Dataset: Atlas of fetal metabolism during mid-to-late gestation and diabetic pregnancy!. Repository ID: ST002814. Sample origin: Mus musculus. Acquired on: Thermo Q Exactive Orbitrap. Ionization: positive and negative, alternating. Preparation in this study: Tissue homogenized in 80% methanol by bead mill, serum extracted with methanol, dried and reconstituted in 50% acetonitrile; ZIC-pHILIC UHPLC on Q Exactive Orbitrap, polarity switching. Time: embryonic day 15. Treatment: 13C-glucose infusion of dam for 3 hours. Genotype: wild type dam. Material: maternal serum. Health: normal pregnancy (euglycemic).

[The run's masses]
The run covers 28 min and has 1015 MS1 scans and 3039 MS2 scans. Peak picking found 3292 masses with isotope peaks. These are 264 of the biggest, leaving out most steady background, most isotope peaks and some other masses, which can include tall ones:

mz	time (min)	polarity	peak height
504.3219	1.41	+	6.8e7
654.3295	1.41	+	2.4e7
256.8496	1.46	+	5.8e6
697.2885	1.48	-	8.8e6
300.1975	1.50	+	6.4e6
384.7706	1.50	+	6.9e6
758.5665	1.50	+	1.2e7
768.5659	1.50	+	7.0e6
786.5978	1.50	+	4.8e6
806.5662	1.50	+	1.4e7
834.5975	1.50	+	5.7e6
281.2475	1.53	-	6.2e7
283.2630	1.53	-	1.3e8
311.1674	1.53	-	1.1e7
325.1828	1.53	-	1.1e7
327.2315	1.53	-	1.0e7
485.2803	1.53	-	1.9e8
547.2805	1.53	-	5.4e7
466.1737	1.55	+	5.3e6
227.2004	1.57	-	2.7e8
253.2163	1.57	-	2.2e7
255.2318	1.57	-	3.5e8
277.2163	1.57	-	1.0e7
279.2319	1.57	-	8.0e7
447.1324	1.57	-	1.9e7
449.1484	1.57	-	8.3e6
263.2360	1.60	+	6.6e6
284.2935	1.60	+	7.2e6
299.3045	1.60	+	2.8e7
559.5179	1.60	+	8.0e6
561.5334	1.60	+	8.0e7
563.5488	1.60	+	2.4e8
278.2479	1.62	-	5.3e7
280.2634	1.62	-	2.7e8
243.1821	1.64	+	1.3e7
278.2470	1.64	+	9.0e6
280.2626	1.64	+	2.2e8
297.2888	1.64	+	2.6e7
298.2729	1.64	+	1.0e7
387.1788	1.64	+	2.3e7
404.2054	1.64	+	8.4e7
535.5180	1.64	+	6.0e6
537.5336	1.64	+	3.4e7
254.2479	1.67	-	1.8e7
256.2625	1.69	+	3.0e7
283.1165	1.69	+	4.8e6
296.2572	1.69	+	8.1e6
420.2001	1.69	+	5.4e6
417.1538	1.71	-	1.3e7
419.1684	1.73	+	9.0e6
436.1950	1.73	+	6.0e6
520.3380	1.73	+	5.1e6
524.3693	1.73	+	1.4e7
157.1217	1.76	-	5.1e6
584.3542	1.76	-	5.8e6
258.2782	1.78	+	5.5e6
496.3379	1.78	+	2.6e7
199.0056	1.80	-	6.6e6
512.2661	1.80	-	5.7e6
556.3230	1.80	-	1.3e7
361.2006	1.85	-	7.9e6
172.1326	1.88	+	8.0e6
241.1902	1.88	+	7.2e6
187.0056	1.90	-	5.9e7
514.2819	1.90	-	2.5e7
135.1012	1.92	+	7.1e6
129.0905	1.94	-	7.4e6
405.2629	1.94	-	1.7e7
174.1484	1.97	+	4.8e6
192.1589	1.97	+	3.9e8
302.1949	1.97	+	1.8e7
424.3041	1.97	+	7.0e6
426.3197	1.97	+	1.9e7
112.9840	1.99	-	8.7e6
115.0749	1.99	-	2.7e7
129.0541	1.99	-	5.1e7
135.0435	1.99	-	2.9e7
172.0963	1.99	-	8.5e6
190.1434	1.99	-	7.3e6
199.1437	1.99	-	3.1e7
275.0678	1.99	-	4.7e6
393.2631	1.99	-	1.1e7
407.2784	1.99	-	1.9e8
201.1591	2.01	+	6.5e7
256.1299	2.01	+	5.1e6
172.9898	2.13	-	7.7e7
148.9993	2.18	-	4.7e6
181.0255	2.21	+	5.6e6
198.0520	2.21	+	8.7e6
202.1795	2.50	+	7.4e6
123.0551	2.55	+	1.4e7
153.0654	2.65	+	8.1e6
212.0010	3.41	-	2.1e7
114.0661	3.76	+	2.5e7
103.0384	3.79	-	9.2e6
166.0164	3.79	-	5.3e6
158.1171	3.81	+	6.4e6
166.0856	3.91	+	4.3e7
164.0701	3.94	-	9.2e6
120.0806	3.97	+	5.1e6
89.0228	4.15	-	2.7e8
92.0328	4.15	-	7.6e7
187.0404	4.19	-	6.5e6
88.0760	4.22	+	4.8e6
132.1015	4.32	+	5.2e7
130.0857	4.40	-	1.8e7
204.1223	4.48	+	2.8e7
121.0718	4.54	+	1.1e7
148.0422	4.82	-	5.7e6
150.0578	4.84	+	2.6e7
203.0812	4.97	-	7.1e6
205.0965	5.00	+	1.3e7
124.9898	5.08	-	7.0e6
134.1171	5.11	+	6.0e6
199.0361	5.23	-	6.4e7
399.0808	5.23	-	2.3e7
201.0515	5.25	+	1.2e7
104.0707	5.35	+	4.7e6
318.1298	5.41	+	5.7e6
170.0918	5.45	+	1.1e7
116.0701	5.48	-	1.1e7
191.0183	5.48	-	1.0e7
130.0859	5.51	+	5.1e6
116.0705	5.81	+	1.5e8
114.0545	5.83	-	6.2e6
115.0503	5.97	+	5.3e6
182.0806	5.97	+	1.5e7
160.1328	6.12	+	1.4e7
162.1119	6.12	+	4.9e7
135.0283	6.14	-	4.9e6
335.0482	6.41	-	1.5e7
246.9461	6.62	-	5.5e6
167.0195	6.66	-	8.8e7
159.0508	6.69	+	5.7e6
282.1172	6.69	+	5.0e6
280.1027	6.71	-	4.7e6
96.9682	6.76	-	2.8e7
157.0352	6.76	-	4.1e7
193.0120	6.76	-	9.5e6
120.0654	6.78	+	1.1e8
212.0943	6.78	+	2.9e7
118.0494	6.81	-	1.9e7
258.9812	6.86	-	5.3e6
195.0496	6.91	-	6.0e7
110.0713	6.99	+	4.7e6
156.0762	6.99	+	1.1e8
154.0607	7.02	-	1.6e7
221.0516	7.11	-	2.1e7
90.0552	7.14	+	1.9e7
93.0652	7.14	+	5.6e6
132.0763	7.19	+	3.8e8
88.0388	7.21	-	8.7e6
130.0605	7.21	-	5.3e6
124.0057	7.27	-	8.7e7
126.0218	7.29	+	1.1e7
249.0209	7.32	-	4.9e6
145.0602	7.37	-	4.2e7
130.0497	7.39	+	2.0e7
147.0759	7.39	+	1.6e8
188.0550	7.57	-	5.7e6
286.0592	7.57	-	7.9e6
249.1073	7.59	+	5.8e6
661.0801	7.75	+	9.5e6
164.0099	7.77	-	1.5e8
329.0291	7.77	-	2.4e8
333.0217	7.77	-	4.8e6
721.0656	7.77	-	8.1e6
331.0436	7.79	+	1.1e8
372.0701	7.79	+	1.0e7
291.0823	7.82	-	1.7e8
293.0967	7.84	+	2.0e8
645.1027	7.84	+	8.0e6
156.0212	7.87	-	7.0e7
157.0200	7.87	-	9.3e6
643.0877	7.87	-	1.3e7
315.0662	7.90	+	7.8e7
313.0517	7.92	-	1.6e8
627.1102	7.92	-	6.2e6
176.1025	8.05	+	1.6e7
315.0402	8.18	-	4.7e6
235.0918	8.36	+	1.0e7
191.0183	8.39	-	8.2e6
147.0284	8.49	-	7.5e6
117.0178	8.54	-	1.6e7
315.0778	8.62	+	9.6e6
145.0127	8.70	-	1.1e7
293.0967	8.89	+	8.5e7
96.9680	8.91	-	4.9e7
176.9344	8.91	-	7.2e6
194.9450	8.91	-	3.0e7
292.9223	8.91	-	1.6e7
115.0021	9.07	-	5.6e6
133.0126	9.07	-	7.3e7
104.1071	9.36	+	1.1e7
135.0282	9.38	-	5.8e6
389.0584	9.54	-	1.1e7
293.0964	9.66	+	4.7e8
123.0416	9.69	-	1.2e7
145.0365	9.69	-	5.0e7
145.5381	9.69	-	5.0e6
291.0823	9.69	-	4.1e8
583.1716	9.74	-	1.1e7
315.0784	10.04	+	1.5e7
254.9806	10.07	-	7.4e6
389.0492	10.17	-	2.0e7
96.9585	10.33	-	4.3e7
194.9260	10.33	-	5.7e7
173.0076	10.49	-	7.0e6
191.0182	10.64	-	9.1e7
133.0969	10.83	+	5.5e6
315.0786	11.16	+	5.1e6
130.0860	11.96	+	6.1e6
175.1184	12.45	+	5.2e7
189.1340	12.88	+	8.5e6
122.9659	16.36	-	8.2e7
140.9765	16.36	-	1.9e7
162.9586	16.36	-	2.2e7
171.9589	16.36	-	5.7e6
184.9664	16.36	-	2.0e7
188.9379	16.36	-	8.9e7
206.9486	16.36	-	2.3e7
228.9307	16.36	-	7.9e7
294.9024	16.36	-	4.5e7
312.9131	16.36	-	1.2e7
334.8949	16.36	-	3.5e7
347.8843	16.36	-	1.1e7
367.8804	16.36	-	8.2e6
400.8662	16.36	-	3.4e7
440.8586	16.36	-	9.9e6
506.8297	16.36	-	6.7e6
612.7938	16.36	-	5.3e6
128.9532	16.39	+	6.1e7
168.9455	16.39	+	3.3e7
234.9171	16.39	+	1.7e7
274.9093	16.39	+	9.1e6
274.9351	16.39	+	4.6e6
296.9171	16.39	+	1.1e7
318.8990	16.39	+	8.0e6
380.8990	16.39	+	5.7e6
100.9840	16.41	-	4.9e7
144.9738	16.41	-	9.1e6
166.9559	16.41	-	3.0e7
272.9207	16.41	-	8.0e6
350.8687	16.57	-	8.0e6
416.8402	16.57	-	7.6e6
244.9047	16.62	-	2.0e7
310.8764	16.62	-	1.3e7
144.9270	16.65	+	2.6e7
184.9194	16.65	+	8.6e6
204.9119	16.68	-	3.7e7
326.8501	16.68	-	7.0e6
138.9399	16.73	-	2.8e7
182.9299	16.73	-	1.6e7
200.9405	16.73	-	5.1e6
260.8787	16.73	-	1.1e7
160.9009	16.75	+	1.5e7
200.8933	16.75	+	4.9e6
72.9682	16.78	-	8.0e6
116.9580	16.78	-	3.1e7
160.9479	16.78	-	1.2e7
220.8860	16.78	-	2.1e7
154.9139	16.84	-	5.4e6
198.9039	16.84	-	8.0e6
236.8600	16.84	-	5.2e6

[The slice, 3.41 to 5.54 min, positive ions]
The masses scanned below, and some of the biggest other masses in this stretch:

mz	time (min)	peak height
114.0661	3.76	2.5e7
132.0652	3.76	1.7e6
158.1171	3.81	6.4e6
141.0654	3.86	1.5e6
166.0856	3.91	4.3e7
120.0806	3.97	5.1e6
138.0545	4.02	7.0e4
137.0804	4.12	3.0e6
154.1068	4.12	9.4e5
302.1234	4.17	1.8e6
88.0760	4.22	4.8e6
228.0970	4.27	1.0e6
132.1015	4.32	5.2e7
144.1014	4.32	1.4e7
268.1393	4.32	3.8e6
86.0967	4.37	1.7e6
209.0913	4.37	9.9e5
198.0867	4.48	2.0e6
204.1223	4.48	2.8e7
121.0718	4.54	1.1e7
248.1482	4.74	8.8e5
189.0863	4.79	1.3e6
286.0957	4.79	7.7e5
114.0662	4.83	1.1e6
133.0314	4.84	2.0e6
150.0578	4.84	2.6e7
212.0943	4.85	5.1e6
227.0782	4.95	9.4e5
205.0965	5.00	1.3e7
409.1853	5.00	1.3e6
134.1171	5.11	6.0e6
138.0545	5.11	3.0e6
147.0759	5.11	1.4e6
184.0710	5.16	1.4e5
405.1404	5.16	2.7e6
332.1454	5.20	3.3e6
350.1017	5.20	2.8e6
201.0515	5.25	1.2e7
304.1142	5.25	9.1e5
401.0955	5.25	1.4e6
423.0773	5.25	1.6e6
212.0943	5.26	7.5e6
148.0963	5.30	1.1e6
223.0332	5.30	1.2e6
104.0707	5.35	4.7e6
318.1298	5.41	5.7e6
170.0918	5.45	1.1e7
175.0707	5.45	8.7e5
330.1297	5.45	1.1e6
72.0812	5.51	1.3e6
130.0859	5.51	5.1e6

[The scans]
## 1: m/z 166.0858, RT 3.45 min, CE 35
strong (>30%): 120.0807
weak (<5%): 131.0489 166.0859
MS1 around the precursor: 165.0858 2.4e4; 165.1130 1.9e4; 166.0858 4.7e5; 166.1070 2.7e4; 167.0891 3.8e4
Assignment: Neutral formula C9H11NO2 ([M+H]+); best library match Phenylalanine, SMILES NC(Cc1ccccc1)C(=O)O.
Peak assignments: m/z 120.0807 C8H10N+ loss of CH2O2 | m/z 131.0489 C9H7O+ loss of H2O + NH3 | m/z 166.0859 C9H12NO2+ (precursor)

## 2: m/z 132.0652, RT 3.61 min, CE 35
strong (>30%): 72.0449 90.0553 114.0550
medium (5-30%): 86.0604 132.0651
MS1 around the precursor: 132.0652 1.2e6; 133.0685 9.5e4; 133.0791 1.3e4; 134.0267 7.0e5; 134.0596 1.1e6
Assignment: Ion C5H10NO3+, likely [M+H]+ of C5H9NO3; structure open. (p = 1.00).
Possible structures for C5H9NO3 [M+H]+ (probability): N-Acetyl-beta-alanine, CC(=O)NCCC(=O)O (43%) | N-acetylalanine, CC(=O)NC(C)C(=O)O (14%) | not listed (43%)
Peak assignments: m/z 72.0449 C3H6NO+ loss of C2H4O2 | m/z 86.0604 C4H8NO+ loss of CH2O2 | m/z 90.0553 C3H8NO2+ loss of C2H2O | m/z 114.0550 C5H8NO2+ loss of H2O | m/z 132.0651 C5H10NO3+ (precursor)

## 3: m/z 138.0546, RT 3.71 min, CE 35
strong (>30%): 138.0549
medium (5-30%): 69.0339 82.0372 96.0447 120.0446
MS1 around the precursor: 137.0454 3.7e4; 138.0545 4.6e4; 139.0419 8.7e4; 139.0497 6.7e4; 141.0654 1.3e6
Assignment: The ion is C7H8NO2+. (p = 0.98).
Peak assignments: m/z 69.0339 C4H5O+ loss of C3H3NO | m/z 96.0447 C5H6NO+ loss of C2H2O | m/z 120.0446 C7H6NO+ loss of H2O | m/z 138.0549 C7H8NO2+ (precursor)

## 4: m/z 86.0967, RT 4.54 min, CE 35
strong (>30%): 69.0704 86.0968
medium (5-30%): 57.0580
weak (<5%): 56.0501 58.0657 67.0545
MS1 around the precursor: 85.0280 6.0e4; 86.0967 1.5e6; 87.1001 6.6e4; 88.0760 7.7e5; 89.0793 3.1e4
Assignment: Ion C5H12N+, likely [M+H]+ of C5H11N; structure open. (p = 0.75).
Possible structures for C5H11N [M+H]+ (probability): pentan-2-imine, CCCC(C)=N (14%) | Piperidine, C1CCNCC1 (10%) | not listed (76%)
Peak assignments: m/z 56.0501 C3H6N+ loss of C2H6 | m/z 58.0657 C3H8N+ loss of C2H4 | m/z 69.0704 C5H9+ loss of NH3 | m/z 86.0968 C5H12N+ (precursor)

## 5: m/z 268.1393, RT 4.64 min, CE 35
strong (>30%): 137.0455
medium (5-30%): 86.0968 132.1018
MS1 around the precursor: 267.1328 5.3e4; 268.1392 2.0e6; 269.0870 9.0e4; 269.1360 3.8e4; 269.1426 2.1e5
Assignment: Ion C11H18N5O3+, likely [M+H]+ of C11H17N5O3; structure open. (p = 0.90).
Peak assignments: m/z 86.0968 C5H12N+ | m/z 132.1018 C6H14NO2+ | m/z 137.0455 C5H5N4O+

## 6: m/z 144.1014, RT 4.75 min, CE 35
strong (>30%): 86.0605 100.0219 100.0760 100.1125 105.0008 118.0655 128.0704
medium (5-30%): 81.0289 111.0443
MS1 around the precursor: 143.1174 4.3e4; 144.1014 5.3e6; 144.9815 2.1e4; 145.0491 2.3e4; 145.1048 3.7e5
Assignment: Ion formula probably C7H14NO2+. Some main peaks are unassigned, so the spectrum may be mixed.

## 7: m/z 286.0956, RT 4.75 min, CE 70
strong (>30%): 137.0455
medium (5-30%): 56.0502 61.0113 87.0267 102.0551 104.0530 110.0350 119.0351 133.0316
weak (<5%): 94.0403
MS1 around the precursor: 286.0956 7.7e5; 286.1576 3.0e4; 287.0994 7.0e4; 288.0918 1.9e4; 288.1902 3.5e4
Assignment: Small ions: 102.0551 C4H8NO2+, 56.0502 C3H6N+. Formula: undetermined. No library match.

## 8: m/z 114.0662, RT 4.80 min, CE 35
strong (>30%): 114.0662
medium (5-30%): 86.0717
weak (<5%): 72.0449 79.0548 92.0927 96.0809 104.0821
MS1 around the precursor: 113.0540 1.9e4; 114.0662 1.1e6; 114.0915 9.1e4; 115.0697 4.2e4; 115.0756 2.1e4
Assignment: [M+H]+ of C4H7N3O; a weak lead is Creatinine, CN1CC(=O)NC1=N or something close to it. (p = 0.53). Class: Carboxylic acids and derivatives.
Possible structures (probability): Creatinine, CN1CC(=O)NC1=N as [M+H]+ (27%) | Creatine, CN(CC(=O)O)C(=N)N as [M+H-H2O]+ (7%) | not listed (66%)
Peak assignments: m/z 72.0449 C3H6NO+ loss of CH2N2 | m/z 86.0717 C3H8N3+ loss of CO | m/z 114.0662 C4H8N3O+ (precursor)

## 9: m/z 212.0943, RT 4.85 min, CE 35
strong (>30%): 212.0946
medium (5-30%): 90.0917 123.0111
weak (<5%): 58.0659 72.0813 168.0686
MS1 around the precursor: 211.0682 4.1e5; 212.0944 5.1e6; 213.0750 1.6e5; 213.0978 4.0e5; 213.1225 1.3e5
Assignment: The ion is C7H18NO4S+. (p = 1.00).
Peak assignments: m/z 58.0659 C3H8N+ | m/z 72.0813 C4H10N+ | m/z 90.0917 C4H12NO+ | m/z 123.0111 C3H7O3S+ loss of C4H11NO | m/z 168.0686 C5H14NO3S+ loss of C2H4O | m/z 212.0946 C7H18NO4S+ (precursor)

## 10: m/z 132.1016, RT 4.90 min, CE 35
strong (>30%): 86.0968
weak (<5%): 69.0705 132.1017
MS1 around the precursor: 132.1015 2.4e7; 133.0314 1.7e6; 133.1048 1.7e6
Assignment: Ion C6H14NO2+, likely [M+H]+ of C6H13NO2; structure open. (p = 0.84).
Peak assignments: m/z 69.0705 C5H9+ loss of CH5NO2 | m/z 86.0968 C5H12N+ loss of CH2O2 | m/z 132.1017 C6H14NO2+ (precursor)

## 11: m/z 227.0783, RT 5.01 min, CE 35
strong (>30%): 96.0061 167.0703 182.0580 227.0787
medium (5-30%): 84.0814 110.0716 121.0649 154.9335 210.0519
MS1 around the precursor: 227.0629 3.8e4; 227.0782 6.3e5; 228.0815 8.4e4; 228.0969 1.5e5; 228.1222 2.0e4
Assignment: [M+Na]+ of C11H12N2O2; a weak lead is Tryptophan, NC(Cc1c[nH]c2ccccc12)C(=O)O or something close to it. (p = 0.64).
Possible structures for C11H12N2O2 [M+Na]+ (probability): Tryptophan, NC(Cc1c[nH]c2ccccc12)C(=O)O (33%) | Isotryptophan, NC(Cc1cc2ccccc2[nH]1)C(=O)O (5%) | not listed (62%)
Peak assignments: m/z 84.0814 C5H10N+ | m/z 96.0061 C2H3NNaO2+ | m/z 121.0649 C8H9O+ | m/z 167.0703 C10H10NNa+• | m/z 182.0580 C10H9NNaO+ loss of CH3NO | m/z 210.0519 C11H9NNaO2+ loss of NH3 | m/z 227.0787 C11H12N2NaO2+ (precursor)

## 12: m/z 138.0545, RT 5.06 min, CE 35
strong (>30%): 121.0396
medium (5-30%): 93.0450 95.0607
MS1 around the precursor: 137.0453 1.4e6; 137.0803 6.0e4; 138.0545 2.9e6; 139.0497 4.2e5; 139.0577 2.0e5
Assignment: Ion formula probably C7H8NO2+. Some main peaks are unassigned, so the spectrum may be mixed.

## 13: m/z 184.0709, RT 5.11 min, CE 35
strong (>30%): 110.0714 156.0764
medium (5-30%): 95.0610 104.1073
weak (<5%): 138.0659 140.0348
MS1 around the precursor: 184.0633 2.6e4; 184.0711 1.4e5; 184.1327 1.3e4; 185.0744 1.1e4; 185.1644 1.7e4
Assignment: Likely 2-formamido-3-(1H-imidazol-5-yl)propanoic acid, O=CNC(Cc1cnc[nH]1)C(=O)O (C7H9N3O3, [M+H]+). (p = 0.74).
Possible structures for C7H9N3O3 [M+H]+ (probability): 2-formamido-3-(1H-imidazol-5-yl)propanoic acid, O=CNC(Cc1cnc[nH]1)C(=O)O (74%) | not listed (26%)
Peak assignments: m/z 95.0610 C5H7N2+ loss of C2H3NO3 | m/z 110.0714 C5H8N3+ histidine immonium | m/z 138.0659 C6H8N3O+ loss of CH2O2 | m/z 140.0348 C6H6NO3+ loss of CH4N2 | m/z 156.0764 C6H10N3O2+ loss of CO

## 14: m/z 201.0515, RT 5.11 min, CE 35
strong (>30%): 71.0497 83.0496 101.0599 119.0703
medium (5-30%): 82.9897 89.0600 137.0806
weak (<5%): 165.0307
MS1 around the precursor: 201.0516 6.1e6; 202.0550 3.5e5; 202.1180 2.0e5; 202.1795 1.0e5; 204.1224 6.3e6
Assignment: Likely OCC(CO)(CO)COP(O)O (C5H13O6P, [M+H]+). (p = 0.72).
Possible structures for C5H13O6P [M+H]+ (probability): OCC(CO)(CO)COP(O)O (72%) | not listed (28%)
Peak assignments: m/z 71.0497 C4H7O+ | m/z 82.9897 H4O3P+ | m/z 83.0496 C5H7O+ | m/z 89.0600 C4H9O2+ | m/z 101.0599 C5H9O2+ | m/z 119.0703 C5H11O3+ loss of H3O3P | m/z 165.0307 C5H10O4P+ loss of 2 H2O

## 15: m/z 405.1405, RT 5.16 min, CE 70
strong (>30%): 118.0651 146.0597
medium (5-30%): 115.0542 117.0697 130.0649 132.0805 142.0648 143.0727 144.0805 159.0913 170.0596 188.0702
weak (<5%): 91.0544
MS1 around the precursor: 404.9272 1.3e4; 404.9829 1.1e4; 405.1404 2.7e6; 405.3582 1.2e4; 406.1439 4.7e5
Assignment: Small ions: 159.0913 C10H11N2+, 144.0805 C10H10N+, 142.0648 C10H8N+, 132.0805 C9H10N+, 130.0649 C9H8N+, 118.0651 C8H8N+, 117.0697 C9H9+, 115.0542 C9H7+. Candidate ion formulas, none certain: C21H22N2NaO5+, score 0.39. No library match.

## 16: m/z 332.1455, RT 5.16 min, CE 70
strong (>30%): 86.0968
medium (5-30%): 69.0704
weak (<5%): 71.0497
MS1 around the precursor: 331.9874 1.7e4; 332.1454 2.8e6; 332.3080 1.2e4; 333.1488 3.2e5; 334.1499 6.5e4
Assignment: Small ions: 86.0968 C5H12N+, 69.0704 C5H9+. Candidate ion formulas, none certain: C11H27NO8P+, score 0.33. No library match.

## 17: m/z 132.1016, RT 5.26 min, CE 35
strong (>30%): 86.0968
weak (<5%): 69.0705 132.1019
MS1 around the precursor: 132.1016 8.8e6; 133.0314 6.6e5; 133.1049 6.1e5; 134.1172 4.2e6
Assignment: Ion C6H14NO2+, likely [M+H]+ of C6H13NO2; structure open. (p = 0.82). Class: Carboxylic acids and derivatives.
Peak assignments: m/z 69.0705 C5H9+ loss of CH5NO2 | m/z 86.0968 C5H12N+ loss of CH2O2 | m/z 132.1019 C6H14NO2+ (precursor)

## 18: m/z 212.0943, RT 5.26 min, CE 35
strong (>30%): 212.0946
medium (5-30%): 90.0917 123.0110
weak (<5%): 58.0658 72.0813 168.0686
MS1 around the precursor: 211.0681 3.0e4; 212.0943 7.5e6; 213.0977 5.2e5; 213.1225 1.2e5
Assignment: The ion is C7H18NO4S+. (p = 1.00).
Peak assignments: m/z 58.0658 C3H8N+ | m/z 72.0813 C4H10N+ | m/z 90.0917 C4H12NO+ | m/z 123.0110 C3H7O3S+ loss of C4H11NO | m/z 168.0686 C5H14NO3S+ loss of C2H4O | m/z 212.0946 C7H18NO4S+ (precursor)

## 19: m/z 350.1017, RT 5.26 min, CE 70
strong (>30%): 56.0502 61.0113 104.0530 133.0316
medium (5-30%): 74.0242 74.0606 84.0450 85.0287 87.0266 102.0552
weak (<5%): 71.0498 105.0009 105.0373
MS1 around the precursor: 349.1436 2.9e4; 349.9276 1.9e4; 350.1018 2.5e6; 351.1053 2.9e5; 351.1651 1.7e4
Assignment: Small ions: 102.0552 C4H8NO2+, 85.0287 C4H5O2+, 84.0450 C4H6NO+, 74.0606 C3H8NO+, 74.0242 C2H4NO2+, 56.0502 C3H6N+. Formula: undetermined. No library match.

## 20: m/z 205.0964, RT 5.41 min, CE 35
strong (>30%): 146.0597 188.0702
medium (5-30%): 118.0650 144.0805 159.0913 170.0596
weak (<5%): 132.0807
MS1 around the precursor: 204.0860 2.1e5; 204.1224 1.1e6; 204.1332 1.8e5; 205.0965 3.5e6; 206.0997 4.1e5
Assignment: This mass peaks at the same time as that of scan 11, and the two masses fit one molecule, C11H12N2O2, as [M+Na]+ there and [M+H]+ here. Putatively Tryptophan (C11H12N2O2, [M+H]+): NC(Cc1c[nH]c2ccccc12)C(=O)O Could also be O=C(O)CNCc1c[nH]c2ccccc12.
Peak assignments: m/z 118.0650 C8H8N+ loss of C3H5NO2 | m/z 132.0807 C9H10N+ loss of C2H3NO2 | m/z 144.0805 C10H10N+ loss of CH3NO2 | m/z 146.0597 C9H8NO+ loss of C2H5NO | m/z 159.0913 C10H11N2+ loss of CH2O2 | m/z 170.0596 C11H8NO+ loss of H2O + NH3 | m/z 188.0702 C11H10NO2+ loss of NH3

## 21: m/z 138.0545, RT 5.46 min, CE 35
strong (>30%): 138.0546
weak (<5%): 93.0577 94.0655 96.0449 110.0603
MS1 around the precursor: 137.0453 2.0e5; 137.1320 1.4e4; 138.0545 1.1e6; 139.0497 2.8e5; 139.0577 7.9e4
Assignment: The ion is C7H8NO2+. (p = 1.00).
Peak assignments: m/z 93.0577 C6H7N+• | m/z 94.0655 C6H8N+ loss of CO2 | m/z 96.0449 C5H6NO+ loss of C2H2O | m/z 110.0603 C6H8NO+ loss of CO | m/z 138.0546 C7H8NO2+ (precursor)

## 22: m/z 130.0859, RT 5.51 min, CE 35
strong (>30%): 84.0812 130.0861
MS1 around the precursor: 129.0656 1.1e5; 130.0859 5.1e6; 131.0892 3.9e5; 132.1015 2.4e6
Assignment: Ion C6H12NO2+, likely [M+H]+ of C6H11NO2; structure open. (p = 0.99).
Possible structures for C6H11NO2 [M+H]+ (probability): Pipecolic acid, O=C(O)C1CCCCN1 (7%) | N-Methyl-L-proline, CN1CCCC1C(=O)O (3%) | not listed (90%)
Peak assignments: m/z 84.0812 C5H10N+ loss of CH2O2 | m/z 130.0861 C6H12NO2+ (precursor)

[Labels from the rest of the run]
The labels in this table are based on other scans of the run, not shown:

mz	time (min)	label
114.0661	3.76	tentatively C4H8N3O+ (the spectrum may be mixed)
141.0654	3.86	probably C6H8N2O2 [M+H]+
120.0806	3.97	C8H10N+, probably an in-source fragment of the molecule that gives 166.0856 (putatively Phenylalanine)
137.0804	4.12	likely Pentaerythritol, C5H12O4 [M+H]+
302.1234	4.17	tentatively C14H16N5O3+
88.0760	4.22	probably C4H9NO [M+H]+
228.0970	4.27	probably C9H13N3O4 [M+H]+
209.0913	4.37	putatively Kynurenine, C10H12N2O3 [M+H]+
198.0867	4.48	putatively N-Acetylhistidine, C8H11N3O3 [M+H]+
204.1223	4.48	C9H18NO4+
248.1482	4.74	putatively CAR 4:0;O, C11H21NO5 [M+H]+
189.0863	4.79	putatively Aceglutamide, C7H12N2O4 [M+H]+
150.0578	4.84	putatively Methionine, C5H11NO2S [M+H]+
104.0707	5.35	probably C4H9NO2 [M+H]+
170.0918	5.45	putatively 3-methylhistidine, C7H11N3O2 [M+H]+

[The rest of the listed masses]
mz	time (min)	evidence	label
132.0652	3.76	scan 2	probably C5H9NO3 [M+H]+
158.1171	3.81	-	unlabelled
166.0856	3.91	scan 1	putatively Phenylalanine, C9H11NO2 [M+H]+
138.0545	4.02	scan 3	C7H8NO2+
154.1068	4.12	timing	probably [M+NH4]+ of the molecule that gives 137.0804 (likely Pentaerythritol)
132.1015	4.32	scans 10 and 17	probably C6H13NO2 [M+H]+
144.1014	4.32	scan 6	tentatively C7H14NO2+ (the spectrum may be mixed)
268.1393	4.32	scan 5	probably C11H17N5O3 [M+H]+
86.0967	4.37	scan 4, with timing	C5H12N+, probably an in-source fragment of the molecule that gives 132.1015 (C6H13NO2)
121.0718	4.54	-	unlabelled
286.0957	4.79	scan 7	unlabelled
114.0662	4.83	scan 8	tentatively Creatinine or an isomer, C4H7N3O [M+H]+
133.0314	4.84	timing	probably [M+H-NH3]+ of the molecule that gives 150.0578 (putatively Methionine)
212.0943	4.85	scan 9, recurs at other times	C7H18NO4S+ (perhaps background, or a peak's tail)
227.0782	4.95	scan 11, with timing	probably [M+Na]+ of the molecule that gives 205.0965 (putatively Tryptophan or an isomer)
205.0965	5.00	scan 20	putatively Tryptophan or an isomer, C11H12N2O2 [M+H]+
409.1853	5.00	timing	probably [2M+H]+ of the molecule that gives 205.0965 (putatively Tryptophan or an isomer)
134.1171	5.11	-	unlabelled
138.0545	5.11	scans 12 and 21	tentatively C7H8NO2+ (the spectrum may be mixed)
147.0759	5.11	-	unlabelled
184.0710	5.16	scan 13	likely 2-formamido-3-(1H-imidazol-5-yl)propanoic acid, C7H9N3O3 [M+H]+
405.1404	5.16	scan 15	unlabelled
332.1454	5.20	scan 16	unlabelled
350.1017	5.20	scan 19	unlabelled
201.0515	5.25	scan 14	likely OCC(CO)(CO)COP(O)O, C5H13O6P [M+H]+, usually a lab contaminant
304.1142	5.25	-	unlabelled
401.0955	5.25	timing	probably [2M+H]+ of the molecule that gives 201.0515 (likely OCC(CO)(CO)COP(O)O), usually a lab contaminant
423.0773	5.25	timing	probably [2M+Na]+ of the molecule that gives 201.0515 (likely OCC(CO)(CO)COP(O)O), usually a lab contaminant
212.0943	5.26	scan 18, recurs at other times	C7H18NO4S+ (perhaps background, or a peak's tail)
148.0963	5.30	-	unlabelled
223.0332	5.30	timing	probably [M+Na]+ of the molecule that gives 201.0515 (likely OCC(CO)(CO)COP(O)O), usually a lab contaminant
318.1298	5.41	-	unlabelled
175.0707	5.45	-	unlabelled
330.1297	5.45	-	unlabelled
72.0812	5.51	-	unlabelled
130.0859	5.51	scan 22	probably C6H11NO2 [M+H]+

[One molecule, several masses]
- At 3.91 min, 2 masses probably come from one molecule, putatively Phenylalanine (C9H11NO2): 166.0856 [M+H]+ and 120.0806 fragment.
- At 4.12 min, 2 masses probably come from one molecule, likely Pentaerythritol (C5H12O4): 137.0804 [M+H]+ and 154.1068 [M+NH4]+.
- At 4.32 min, 2 masses probably come from one molecule, C6H13NO2: 132.1015 [M+H]+ and 86.0967 fragment.
- At 4.84 min, 2 masses probably come from one molecule, putatively Methionine (C5H11NO2S): 150.0578 [M+H]+ and 133.0314 [M+H-NH3]+.
- At 5.00 min, 3 masses probably come from one molecule, putatively Tryptophan or an isomer (C11H12N2O2): 205.0965 [M+H]+, 227.0782 [M+Na]+ and 409.1853 [2M+H]+.
- At 5.25 min, 4 masses probably come from one molecule, likely OCC(CO)(CO)COP(O)O (C5H13O6P), usually a lab contaminant: 201.0515 [M+H]+, 223.0332 [M+Na]+, 401.0955 [2M+H]+ and 423.0773 [2M+Na]+.